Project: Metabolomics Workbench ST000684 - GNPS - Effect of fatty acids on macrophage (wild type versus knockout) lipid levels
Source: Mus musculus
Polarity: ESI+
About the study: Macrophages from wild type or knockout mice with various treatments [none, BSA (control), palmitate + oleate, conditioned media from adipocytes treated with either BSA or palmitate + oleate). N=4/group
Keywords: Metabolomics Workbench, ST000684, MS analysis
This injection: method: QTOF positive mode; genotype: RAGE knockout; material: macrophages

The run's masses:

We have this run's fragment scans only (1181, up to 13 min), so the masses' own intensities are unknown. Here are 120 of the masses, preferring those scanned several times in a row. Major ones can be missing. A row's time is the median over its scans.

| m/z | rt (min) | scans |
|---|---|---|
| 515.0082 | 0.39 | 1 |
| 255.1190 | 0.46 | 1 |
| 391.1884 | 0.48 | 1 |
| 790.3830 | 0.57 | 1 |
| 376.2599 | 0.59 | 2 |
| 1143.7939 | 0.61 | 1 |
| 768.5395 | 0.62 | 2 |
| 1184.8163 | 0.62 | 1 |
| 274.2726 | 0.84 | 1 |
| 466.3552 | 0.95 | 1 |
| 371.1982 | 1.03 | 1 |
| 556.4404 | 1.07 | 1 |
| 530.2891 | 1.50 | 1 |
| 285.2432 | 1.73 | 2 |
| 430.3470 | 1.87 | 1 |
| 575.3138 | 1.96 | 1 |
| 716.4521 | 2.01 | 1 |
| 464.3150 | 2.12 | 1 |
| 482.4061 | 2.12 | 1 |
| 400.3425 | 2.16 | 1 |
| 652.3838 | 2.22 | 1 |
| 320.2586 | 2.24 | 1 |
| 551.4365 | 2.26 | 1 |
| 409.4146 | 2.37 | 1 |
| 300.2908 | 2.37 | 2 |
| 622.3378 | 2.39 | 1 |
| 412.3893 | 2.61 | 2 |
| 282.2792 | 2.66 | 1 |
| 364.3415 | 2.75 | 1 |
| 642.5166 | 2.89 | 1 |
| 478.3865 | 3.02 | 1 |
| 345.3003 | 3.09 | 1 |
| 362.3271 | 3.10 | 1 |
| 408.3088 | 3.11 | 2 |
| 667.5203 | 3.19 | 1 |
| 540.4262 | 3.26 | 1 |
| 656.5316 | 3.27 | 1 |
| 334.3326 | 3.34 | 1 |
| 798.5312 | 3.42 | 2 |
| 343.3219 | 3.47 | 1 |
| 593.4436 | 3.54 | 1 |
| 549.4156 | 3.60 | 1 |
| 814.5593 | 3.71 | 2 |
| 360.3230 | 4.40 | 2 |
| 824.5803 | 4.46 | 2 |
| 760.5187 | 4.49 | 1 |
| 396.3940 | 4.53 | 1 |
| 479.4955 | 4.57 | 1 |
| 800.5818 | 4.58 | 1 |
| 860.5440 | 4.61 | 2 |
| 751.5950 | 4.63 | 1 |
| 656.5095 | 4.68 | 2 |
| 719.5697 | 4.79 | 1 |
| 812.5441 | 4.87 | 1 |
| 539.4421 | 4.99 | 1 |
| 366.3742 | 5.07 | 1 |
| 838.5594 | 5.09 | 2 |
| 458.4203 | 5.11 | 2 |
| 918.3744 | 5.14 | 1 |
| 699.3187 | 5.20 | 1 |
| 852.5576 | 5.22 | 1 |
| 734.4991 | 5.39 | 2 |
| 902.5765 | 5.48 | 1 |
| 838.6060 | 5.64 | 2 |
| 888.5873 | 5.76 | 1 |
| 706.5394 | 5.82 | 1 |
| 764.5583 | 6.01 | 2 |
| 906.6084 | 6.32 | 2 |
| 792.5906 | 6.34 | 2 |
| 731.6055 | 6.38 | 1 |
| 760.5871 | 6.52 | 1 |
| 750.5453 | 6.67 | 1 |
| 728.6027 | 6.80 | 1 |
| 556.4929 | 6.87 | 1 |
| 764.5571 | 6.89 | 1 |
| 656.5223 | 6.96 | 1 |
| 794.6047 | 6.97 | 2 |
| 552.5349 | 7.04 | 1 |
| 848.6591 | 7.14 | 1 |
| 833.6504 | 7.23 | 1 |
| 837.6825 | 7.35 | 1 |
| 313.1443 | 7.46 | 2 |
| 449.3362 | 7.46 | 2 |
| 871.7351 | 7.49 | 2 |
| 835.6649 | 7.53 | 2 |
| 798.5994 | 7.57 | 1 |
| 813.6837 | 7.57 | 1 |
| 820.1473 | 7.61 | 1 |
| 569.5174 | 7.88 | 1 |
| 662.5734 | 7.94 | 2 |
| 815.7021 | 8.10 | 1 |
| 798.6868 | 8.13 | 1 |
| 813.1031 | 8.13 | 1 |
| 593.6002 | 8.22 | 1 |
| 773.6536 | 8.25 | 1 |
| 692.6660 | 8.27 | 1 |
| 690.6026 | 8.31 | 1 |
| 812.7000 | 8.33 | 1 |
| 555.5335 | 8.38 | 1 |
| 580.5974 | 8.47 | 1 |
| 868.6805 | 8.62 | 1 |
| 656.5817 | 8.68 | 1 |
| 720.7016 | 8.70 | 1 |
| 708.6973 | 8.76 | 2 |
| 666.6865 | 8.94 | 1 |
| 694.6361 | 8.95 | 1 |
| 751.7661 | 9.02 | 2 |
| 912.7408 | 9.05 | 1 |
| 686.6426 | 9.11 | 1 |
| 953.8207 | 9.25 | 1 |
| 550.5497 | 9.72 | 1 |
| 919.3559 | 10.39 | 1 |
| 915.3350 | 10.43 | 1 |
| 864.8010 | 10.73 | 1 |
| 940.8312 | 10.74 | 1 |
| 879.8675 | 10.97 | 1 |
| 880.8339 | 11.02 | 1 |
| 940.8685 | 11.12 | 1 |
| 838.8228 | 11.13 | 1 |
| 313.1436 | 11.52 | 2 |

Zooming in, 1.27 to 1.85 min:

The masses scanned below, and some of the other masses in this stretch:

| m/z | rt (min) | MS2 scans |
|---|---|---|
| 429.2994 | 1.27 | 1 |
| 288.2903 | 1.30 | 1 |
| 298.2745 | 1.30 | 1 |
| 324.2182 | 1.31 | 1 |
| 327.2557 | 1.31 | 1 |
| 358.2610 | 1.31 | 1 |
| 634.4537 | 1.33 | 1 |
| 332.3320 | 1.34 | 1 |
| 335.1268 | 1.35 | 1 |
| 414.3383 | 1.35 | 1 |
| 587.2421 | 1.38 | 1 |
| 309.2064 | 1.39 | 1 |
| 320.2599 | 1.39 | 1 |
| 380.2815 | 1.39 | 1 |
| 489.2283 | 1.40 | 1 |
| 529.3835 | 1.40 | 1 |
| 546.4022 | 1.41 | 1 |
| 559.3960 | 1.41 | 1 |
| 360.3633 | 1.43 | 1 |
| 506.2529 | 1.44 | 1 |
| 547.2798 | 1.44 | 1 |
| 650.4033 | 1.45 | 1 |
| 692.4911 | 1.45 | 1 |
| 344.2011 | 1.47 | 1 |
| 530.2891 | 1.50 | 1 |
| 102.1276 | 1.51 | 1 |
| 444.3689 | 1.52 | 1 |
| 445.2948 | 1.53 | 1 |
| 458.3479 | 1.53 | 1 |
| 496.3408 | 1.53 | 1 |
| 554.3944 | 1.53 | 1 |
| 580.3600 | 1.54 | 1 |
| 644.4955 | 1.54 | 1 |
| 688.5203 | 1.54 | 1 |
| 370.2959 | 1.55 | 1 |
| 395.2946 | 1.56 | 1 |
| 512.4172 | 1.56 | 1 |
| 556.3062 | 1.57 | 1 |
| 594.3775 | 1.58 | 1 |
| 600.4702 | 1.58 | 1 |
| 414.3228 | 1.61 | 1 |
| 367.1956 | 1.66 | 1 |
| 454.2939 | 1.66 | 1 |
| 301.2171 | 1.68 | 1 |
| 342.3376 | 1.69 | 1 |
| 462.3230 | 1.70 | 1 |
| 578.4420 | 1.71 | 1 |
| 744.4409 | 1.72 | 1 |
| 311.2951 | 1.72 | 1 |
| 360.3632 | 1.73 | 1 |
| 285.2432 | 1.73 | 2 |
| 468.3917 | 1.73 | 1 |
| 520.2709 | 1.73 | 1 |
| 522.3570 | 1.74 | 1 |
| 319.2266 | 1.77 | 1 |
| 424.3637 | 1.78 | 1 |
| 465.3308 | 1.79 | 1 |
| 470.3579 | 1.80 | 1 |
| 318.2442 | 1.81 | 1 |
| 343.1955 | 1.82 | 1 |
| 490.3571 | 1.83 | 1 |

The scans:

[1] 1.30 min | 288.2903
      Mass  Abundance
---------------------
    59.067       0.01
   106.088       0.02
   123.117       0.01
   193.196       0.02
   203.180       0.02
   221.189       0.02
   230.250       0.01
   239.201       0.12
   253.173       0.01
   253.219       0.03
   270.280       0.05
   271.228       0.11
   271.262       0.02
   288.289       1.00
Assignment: Best ion formula, uncertain: C17H38NO2+.

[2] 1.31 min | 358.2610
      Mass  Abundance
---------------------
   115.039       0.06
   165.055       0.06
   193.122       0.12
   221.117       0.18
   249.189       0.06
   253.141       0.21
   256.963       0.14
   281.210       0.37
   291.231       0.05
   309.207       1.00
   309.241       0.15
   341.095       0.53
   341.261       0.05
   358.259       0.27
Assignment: Best ion formula, uncertain: C19H36NO5+. Estimated probability 0.54.
Assigned peaks:
358.259 C19H36NO5+ precursor
309.207 C18H29O4+
281.210 C17H29O3+
193.122 C12H17O2+
165.055 C9H9O3+
115.039 C5H7O3+

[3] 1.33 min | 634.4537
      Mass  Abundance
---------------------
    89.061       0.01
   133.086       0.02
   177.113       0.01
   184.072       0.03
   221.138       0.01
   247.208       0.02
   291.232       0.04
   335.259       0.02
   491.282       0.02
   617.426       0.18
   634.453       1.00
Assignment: [M+NH4]+ of C33H60O10; best candidate, uncertain: Nonoxynol-9, CCCCCCCCCc1ccc(OCCOCCOCCOCCOCCOCCOCCOCCOCCO)cc1. Estimated probability 0.64. Class: Phenol ethers.
Assigned peaks:
634.453 C33H64NO10+ precursor
617.426 C33H61O10+
491.282 C24H43O10+
335.259 C21H35O3+
291.232 C19H31O2+
221.138 C10H21O5+
133.086 C6H13O3+
Candidates for C33H60O10 [M+NH4]+, with the chance of each:
Nonoxynol-9, CCCCCCCCCc1ccc(OCCOCCOCCOCCOCCOCCOCCOCCOCCO)cc1 (0.64)
CCC(C)CCC(CC)c1ccc(OCCOCCOCCOCCOCCOCCOCCOCCOCCO)cc1 (0.07)
CCC(C)CC(C)(CC)c1ccc(OCCOCCOCCOCCOCCOCCOCCOCCOCCO)cc1 (0.06)
CCCCCCC(C)(C)c1ccc(OCCOCCOCCOCCOCCOCCOCCOCCOCCO)cc1 (0.04)
other (0.19)

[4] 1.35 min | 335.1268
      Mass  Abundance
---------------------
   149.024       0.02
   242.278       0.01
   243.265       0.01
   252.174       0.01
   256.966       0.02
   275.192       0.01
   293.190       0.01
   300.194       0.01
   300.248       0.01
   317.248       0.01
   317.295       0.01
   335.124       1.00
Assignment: Best ion formula, uncertain: C19H20NaO4+. This ion alone may not settle the call.

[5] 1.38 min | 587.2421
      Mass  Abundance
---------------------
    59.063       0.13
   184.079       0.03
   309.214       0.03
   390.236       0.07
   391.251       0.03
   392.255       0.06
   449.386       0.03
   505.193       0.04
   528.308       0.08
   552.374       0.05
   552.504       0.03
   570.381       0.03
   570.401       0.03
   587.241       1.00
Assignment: No confident formula. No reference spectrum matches.

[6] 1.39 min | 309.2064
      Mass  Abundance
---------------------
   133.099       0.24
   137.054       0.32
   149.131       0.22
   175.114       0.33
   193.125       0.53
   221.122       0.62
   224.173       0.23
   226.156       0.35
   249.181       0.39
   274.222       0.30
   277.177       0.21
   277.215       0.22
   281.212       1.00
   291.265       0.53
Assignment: Precursor loses CO to 281.212. No confident formula. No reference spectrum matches.

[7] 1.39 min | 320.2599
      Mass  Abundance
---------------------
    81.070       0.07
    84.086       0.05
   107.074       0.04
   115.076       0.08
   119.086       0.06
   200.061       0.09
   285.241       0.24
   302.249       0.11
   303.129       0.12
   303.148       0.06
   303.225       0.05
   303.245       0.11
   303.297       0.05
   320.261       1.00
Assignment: Precursor loses H2O to 302.249. Small ions: 119.086 C9H11+, 115.076 C6H11O2+, 81.070 C6H9+. No confident formula. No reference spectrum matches.

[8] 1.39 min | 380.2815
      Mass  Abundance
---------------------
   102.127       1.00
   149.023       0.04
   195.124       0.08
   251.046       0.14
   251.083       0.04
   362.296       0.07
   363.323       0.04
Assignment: Small ions: 102.127 C6H16N+. Candidate ion formulas, none certain: C22H38NO4+, score 0.26. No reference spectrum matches.

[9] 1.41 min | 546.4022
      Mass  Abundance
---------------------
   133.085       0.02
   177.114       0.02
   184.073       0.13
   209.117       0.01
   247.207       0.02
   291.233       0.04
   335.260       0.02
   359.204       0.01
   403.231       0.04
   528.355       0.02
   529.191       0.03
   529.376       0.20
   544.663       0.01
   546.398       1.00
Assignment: Precursor loses NH3 to 529.376. No confident formula. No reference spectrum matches.

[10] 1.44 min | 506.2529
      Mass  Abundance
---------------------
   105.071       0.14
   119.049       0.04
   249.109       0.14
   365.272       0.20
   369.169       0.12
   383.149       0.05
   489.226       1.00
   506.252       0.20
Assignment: Best ion formula, uncertain: C30H36NO6+. Estimated probability 0.57.
Assigned peaks:
506.252 C30H36NO6+ precursor
489.226 C30H33O6+
383.149 C22H23O6+
369.169 C22H25O5+
119.049 C8H7O+
105.071 C8H9+

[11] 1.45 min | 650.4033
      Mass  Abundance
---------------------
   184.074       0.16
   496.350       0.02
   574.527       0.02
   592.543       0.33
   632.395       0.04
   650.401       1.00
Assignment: Best ion formula, uncertain: C32H61NO10P+.

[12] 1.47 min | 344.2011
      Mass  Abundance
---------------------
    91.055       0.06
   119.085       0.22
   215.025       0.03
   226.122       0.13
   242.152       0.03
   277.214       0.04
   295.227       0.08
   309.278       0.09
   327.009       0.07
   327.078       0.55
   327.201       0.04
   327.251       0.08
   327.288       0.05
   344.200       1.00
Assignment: Small ions: 119.085 C9H11+, 91.055 C7H7+. No confident formula. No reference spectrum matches.

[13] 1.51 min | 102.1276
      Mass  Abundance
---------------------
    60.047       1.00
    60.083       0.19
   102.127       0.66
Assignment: Best ion formula, uncertain: C6H16N+.

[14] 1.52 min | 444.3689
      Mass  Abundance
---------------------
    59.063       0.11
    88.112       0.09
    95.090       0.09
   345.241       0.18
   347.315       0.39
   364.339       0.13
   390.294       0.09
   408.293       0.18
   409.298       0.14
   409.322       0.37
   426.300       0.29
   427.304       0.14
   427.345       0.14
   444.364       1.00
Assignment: Small ions: 88.112 C5H14N+. No confident formula. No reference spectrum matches.

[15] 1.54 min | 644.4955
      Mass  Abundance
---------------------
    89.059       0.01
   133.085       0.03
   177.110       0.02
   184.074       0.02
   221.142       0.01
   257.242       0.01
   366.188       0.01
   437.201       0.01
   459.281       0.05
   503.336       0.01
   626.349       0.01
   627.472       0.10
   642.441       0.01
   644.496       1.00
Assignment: Best ion formula, uncertain: C32H70NO11+. This spectrum alone may not be enough to confirm it.

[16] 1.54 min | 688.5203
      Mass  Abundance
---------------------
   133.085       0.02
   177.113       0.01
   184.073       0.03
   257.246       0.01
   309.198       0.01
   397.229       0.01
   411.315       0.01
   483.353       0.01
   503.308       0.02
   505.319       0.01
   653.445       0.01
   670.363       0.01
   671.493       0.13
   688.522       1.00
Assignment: Likely formula C34H70O12 ([M+NH4]+, ion C34H74NO12+). Estimated probability 0.75. Class: Organooxygen compounds.
Assigned peaks:
688.522 C34H74NO12+ precursor
671.493 C34H71O12+
503.308 C22H47O12+
483.353 C24H51O9+
177.113 C8H17O4+
133.085 C6H13O3+
Candidates for C34H70O12 [M+NH4]+, with the chance of each:
CCCCCCCCCCCCOCCOCCOCCOCCOCCOCCOCCOCCOCCOCCOCCO (0.45)
other (0.55)

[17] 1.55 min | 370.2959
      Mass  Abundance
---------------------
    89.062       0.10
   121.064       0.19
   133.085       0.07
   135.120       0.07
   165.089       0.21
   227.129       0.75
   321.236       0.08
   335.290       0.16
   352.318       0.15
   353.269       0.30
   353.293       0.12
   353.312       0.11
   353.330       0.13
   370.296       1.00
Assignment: Best ion formula, uncertain: C21H40NO4+. This spectrum alone may not be enough to confirm it. Estimated probability 0.57.
Assigned peaks:
370.296 C21H40NO4+ precursor
353.269 C21H37O4+
227.129 C12H19O4+
121.064 C8H9O+

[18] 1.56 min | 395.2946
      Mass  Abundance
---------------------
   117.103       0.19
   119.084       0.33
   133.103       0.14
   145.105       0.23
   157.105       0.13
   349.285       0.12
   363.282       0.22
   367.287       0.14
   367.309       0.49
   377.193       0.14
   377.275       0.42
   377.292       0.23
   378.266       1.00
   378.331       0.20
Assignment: Small ions: 117.103 C5H13N2O+. No confident formula. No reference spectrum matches.

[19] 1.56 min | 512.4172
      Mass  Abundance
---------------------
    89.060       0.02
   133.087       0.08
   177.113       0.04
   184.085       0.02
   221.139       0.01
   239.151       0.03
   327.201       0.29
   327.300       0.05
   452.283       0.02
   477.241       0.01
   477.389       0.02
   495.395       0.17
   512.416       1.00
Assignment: Best ion formula, uncertain: C26H58NO8+. This scan alone may not settle the call. Estimated probability 0.69.
Assigned peaks:
512.416 C26H58NO8+ precursor
327.201 C14H31O8+
221.139 C10H21O5+
177.113 C8H17O4+
133.087 C6H13O3+
89.060 C4H9O2+
Candidates for C26H54O8 [M+NH4]+, with the chance of each:
Dodecylheptaglycol, CCCCCCCCCCCCOCCOCCOCCOCCOCCOCCOCCO (0.41)
other (0.59)

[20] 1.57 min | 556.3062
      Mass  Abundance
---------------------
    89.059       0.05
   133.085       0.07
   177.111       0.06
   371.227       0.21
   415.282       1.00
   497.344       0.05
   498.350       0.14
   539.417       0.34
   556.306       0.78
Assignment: Best ion formula, uncertain: C28H47NO8P+.

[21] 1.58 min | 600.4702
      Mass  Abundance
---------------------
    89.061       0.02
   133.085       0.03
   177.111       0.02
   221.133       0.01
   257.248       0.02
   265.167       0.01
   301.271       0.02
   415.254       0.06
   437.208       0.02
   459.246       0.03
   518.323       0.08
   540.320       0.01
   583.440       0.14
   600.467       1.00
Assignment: [M+NH4]+ of C30H62O10; a weak lead is Polidocanol, CCCCCCCCCCCCOCCOCCOCCOCCOCCOCCOCCOCCOCCO or something close to it. Estimated probability 0.64. Class: Organooxygen compounds.
Assigned peaks:
600.467 C30H66NO10+ precursor
583.440 C30H63O10+
415.254 C18H39O10+
257.248 C16H33O2+
221.133 C17H17+
177.111 C8H17O4+
133.085 C6H13O3+
89.061 C4H9O2+

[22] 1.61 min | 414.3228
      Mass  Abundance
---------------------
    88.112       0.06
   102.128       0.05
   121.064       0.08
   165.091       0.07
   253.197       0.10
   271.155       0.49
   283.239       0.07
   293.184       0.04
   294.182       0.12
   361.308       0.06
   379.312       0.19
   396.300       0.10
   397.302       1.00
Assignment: Small ions: 102.128 C6H16N+, 88.112 C5H14N+. No confident formula. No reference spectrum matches.

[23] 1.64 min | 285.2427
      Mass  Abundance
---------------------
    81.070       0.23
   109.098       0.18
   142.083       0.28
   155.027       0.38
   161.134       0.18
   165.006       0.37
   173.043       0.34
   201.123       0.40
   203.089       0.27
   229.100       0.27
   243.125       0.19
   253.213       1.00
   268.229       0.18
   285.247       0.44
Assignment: Best ion formula, uncertain: C17H33O3+.

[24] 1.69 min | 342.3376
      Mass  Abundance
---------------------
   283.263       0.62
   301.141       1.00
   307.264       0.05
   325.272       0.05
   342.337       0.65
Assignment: Composition C21H44NO2+; not identified further.

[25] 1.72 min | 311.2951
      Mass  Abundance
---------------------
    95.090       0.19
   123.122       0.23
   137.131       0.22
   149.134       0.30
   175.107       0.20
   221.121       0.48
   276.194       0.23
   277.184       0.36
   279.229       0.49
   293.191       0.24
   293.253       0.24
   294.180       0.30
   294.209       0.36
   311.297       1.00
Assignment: No confident formula. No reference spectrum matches.

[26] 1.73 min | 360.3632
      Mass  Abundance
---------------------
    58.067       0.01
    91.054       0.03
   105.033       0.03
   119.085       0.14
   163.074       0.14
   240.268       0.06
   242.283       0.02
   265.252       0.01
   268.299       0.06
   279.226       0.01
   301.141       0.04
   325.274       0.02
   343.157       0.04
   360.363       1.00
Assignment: Best ion formula, uncertain: C25H46N+. Estimated probability 0.54.
Assigned peaks:
360.363 C25H46N+ precursor
268.299 C18H38N+
242.283 C16H36N+
240.268 C16H34N+
119.085 C9H11+
91.054 C7H7+
Candidates for C25H46N [M]+, with the chance of each:
(4-ethylphenyl)methyl-dimethyl-tetradecylazanium, CCCCCCCCCCCCCC[N+](C)(C)Cc1ccc(CC)cc1 (0.45)
other (0.55)

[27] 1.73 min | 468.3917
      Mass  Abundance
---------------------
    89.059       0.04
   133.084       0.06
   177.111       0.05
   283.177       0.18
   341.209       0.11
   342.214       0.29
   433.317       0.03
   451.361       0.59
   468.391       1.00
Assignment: Best ion formula, uncertain: C24H54NO7+. This spectrum alone may not be enough to confirm it.

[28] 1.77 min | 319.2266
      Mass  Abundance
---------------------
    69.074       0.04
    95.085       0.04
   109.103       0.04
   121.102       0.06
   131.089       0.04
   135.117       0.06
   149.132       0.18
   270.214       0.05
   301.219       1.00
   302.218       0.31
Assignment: Small ions: 149.132 C11H17+, 135.117 C10H15+, 121.102 C9H13+. No confident formula. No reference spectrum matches.

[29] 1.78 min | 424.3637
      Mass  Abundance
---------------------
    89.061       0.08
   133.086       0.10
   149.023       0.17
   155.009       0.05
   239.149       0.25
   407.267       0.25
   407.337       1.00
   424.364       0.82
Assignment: [M+NH4]+ of C22H46O6; a weak lead is Laureth-5, CCCCCCCCCCCCOCCOCCOCCOCCOCCO or something close to it. Estimated probability 0.52.
Assigned peaks:
424.364 C22H50NO6+ precursor
407.337 C22H47O6+
239.149 C10H23O6+

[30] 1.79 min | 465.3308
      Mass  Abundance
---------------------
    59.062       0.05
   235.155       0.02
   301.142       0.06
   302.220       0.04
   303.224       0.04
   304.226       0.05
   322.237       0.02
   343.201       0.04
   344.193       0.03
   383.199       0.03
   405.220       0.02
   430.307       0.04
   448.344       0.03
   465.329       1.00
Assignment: No confident formula. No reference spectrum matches.

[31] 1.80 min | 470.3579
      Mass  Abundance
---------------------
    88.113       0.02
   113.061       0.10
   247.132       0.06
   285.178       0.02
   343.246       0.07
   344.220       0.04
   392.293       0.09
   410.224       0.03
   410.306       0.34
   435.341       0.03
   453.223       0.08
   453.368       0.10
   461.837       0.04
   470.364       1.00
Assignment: Small ions: 113.061 C6H9O2+, 88.113 C5H14N+. No confident formula. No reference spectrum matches.

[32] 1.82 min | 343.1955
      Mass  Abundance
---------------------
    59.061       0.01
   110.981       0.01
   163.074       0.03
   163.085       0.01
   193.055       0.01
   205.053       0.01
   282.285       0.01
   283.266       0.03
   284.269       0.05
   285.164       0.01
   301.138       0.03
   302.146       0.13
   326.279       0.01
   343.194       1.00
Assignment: Small ions: 59.061 C2H7N2+. No confident formula. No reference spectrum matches.

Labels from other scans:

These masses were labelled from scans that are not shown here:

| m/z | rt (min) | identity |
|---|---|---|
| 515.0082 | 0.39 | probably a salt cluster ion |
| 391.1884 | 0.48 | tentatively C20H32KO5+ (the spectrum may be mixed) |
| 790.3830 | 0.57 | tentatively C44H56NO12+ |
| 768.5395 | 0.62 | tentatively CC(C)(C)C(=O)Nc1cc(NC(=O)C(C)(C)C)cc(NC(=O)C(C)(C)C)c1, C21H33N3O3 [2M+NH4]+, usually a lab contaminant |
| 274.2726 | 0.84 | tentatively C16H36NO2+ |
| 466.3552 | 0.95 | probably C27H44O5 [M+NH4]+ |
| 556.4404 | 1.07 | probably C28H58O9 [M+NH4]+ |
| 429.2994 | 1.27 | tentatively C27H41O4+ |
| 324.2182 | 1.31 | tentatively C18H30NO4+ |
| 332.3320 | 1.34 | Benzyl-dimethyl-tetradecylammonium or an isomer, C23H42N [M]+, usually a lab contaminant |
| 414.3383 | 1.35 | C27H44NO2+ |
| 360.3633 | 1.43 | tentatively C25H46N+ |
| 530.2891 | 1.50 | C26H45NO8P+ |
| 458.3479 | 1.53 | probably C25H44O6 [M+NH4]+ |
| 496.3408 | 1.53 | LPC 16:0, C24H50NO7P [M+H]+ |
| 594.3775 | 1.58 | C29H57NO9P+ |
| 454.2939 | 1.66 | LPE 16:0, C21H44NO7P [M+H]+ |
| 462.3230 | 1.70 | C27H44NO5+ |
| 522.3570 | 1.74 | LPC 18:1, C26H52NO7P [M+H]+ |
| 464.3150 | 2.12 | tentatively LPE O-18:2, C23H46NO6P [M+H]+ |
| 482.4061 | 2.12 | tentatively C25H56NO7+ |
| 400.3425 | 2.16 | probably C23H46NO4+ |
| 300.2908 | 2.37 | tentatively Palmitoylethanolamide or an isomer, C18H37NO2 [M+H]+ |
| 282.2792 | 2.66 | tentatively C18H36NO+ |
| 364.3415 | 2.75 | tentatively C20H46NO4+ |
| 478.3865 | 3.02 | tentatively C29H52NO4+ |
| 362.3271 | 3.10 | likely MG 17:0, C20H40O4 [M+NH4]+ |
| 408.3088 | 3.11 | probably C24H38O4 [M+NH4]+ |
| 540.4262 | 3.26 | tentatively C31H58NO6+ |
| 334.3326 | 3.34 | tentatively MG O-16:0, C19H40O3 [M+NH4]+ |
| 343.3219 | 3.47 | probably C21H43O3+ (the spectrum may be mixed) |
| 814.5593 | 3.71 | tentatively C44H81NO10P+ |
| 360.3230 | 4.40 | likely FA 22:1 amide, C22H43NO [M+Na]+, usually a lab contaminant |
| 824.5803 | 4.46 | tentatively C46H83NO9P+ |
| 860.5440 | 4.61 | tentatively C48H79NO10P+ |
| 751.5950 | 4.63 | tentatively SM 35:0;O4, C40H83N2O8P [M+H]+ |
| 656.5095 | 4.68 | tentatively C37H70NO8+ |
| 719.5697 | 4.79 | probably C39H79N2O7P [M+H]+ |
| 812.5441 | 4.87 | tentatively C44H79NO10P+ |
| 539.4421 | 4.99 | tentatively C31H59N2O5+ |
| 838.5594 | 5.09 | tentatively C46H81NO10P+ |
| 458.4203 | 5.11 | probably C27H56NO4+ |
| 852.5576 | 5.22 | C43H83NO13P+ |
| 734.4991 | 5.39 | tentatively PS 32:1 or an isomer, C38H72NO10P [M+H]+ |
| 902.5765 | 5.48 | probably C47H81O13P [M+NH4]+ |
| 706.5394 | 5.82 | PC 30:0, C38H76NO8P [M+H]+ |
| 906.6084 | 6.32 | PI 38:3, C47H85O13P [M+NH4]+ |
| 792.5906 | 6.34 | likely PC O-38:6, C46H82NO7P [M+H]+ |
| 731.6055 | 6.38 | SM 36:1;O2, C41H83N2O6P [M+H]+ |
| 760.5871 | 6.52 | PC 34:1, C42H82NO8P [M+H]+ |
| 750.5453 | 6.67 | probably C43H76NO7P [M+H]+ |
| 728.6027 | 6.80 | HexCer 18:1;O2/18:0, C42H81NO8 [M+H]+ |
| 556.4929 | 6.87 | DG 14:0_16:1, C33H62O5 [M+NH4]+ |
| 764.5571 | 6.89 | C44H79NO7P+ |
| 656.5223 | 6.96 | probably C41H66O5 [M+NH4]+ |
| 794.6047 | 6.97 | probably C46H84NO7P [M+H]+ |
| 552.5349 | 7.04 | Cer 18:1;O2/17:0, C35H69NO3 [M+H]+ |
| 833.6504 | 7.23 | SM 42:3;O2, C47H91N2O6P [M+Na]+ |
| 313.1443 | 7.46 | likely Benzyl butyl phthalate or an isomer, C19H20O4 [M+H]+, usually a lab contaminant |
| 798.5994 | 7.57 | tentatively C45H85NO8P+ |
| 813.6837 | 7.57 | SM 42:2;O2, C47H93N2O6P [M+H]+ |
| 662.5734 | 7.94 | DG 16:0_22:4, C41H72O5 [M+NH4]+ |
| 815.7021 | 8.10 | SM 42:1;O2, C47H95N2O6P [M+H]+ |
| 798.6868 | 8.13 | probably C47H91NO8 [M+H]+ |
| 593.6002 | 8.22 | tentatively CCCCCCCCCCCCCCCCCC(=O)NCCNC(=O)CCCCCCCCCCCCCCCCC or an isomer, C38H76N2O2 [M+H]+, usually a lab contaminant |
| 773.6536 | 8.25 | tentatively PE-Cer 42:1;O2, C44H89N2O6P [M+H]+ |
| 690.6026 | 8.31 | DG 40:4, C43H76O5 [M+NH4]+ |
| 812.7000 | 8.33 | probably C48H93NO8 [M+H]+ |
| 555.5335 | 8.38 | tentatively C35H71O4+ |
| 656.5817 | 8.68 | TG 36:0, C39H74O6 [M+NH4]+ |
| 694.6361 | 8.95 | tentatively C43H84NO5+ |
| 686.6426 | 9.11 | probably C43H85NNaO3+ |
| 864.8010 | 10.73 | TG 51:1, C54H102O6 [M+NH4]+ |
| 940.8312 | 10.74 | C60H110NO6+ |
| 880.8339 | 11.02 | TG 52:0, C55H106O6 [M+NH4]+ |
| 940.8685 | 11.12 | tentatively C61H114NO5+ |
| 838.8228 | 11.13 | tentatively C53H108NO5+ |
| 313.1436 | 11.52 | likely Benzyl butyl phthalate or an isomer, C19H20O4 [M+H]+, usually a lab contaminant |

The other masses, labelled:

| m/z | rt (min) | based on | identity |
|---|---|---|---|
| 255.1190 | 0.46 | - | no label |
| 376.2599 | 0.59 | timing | probably [M+H]+ of the molecule that gives 768.5395 (C21H33N3O3), usually a lab contaminant |
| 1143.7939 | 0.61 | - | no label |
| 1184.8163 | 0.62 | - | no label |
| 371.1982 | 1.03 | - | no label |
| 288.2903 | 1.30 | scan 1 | tentatively C17H38NO2+ |
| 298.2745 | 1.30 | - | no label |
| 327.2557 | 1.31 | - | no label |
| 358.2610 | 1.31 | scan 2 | tentatively C19H36NO5+ |
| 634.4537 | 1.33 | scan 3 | tentatively Nonoxynol-9, C33H60O10 [M+NH4]+, usually a lab contaminant |
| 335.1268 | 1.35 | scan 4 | tentatively C19H20NaO4+ |
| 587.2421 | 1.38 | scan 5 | no label |
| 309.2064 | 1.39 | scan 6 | no label |
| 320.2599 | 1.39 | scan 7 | no label |
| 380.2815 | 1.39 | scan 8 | no label |
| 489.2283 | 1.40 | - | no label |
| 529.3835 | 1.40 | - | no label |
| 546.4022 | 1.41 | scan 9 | no label |
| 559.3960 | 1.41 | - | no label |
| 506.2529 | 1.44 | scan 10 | tentatively C30H36NO6+ |
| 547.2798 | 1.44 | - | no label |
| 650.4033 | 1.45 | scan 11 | tentatively C32H61NO10P+ |
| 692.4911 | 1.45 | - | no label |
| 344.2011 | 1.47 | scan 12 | no label |
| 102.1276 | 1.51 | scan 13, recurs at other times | tentatively C6H16N+ (perhaps background, or a peak's tail) |
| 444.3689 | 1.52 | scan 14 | no label |
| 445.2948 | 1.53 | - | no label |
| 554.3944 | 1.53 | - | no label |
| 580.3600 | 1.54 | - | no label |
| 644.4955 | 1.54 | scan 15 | tentatively C32H70NO11+ |
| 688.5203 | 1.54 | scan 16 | probably C34H70O12 [M+NH4]+ |
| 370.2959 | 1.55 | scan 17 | tentatively C21H40NO4+ |
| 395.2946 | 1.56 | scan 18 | no label |
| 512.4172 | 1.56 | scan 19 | tentatively C26H58NO8+ |
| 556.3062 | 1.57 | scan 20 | tentatively C28H47NO8P+ |
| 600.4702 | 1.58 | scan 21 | tentatively Polidocanol or an isomer, C30H62O10 [M+NH4]+, usually a lab contaminant |
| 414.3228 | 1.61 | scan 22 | no label |
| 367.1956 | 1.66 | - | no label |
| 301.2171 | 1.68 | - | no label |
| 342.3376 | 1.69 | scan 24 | probably C21H44NO2+ |
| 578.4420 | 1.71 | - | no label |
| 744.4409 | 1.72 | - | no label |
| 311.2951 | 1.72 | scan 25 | no label |
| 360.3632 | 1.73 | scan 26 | tentatively C25H46N+ |
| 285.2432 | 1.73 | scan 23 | tentatively C17H33O3+ |
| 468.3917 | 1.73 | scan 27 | tentatively C24H54NO7+ |
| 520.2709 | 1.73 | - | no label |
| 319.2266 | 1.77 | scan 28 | no label |
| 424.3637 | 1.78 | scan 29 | tentatively Laureth-5 or an isomer, C22H46O6 [M+NH4]+, usually a lab contaminant |
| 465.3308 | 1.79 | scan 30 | no label |
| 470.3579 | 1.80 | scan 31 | no label |
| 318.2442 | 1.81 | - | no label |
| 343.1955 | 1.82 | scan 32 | no label |
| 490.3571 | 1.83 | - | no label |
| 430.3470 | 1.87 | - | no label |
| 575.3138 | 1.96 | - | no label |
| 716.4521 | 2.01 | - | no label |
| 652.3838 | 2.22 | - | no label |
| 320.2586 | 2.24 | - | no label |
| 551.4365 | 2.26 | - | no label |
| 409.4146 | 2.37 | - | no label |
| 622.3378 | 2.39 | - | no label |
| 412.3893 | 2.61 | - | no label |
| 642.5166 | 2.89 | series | probably an ethoxylated polymer, one of a series 44.026 Da apart in neutral mass |
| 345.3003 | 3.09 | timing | probably [M+H]+ of the molecule that gives 362.3271 (likely MG 17:0) |
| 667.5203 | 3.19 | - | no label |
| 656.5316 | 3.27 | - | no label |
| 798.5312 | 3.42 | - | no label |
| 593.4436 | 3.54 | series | probably an ethoxylated polymer, one of a series 44.026 Da apart in neutral mass |
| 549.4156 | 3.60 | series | probably an ethoxylated polymer, one of a series 44.026 Da apart in neutral mass |
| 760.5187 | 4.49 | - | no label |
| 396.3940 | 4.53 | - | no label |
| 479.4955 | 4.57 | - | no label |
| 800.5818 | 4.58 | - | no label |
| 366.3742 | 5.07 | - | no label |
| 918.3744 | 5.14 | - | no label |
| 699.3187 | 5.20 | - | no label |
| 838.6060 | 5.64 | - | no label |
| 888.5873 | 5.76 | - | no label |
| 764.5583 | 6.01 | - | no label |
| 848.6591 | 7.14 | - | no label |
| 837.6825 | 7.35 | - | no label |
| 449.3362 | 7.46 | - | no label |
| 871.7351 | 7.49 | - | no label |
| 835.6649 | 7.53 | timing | probably [M+Na]+ of the molecule that gives 813.6837 (SM 42:2;O2) |
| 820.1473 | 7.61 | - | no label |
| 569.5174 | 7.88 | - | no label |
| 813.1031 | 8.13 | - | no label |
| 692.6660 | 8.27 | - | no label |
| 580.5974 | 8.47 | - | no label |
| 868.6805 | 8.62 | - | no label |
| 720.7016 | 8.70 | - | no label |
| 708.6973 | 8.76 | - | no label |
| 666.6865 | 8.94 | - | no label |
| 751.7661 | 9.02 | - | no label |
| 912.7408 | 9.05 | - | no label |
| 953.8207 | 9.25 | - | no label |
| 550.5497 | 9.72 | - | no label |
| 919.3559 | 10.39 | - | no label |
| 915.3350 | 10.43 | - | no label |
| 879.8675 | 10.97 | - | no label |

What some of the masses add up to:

- At 0.62 min, 2 masses probably come from one molecule, tentatively CC(C)(C)C(=O)Nc1cc(NC(=O)C(C)(C)C)cc(NC(=O)C(C)(C)C)c1 (C21H33N3O3), usually a lab contaminant: 768.5395 [2M+NH4]+ and 376.2599 [M+H]+.
- At 3.10 min, 2 masses probably come from one molecule, likely MG 17:0 (C20H40O4): 362.3271 [M+NH4]+ and 345.3003 [M+H]+.
- At 7.57 min, 2 masses probably come from one molecule, SM 42:2;O2 (C47H93N2O6P): 813.6837 [M+H]+ and 835.6649 [M+Na]+.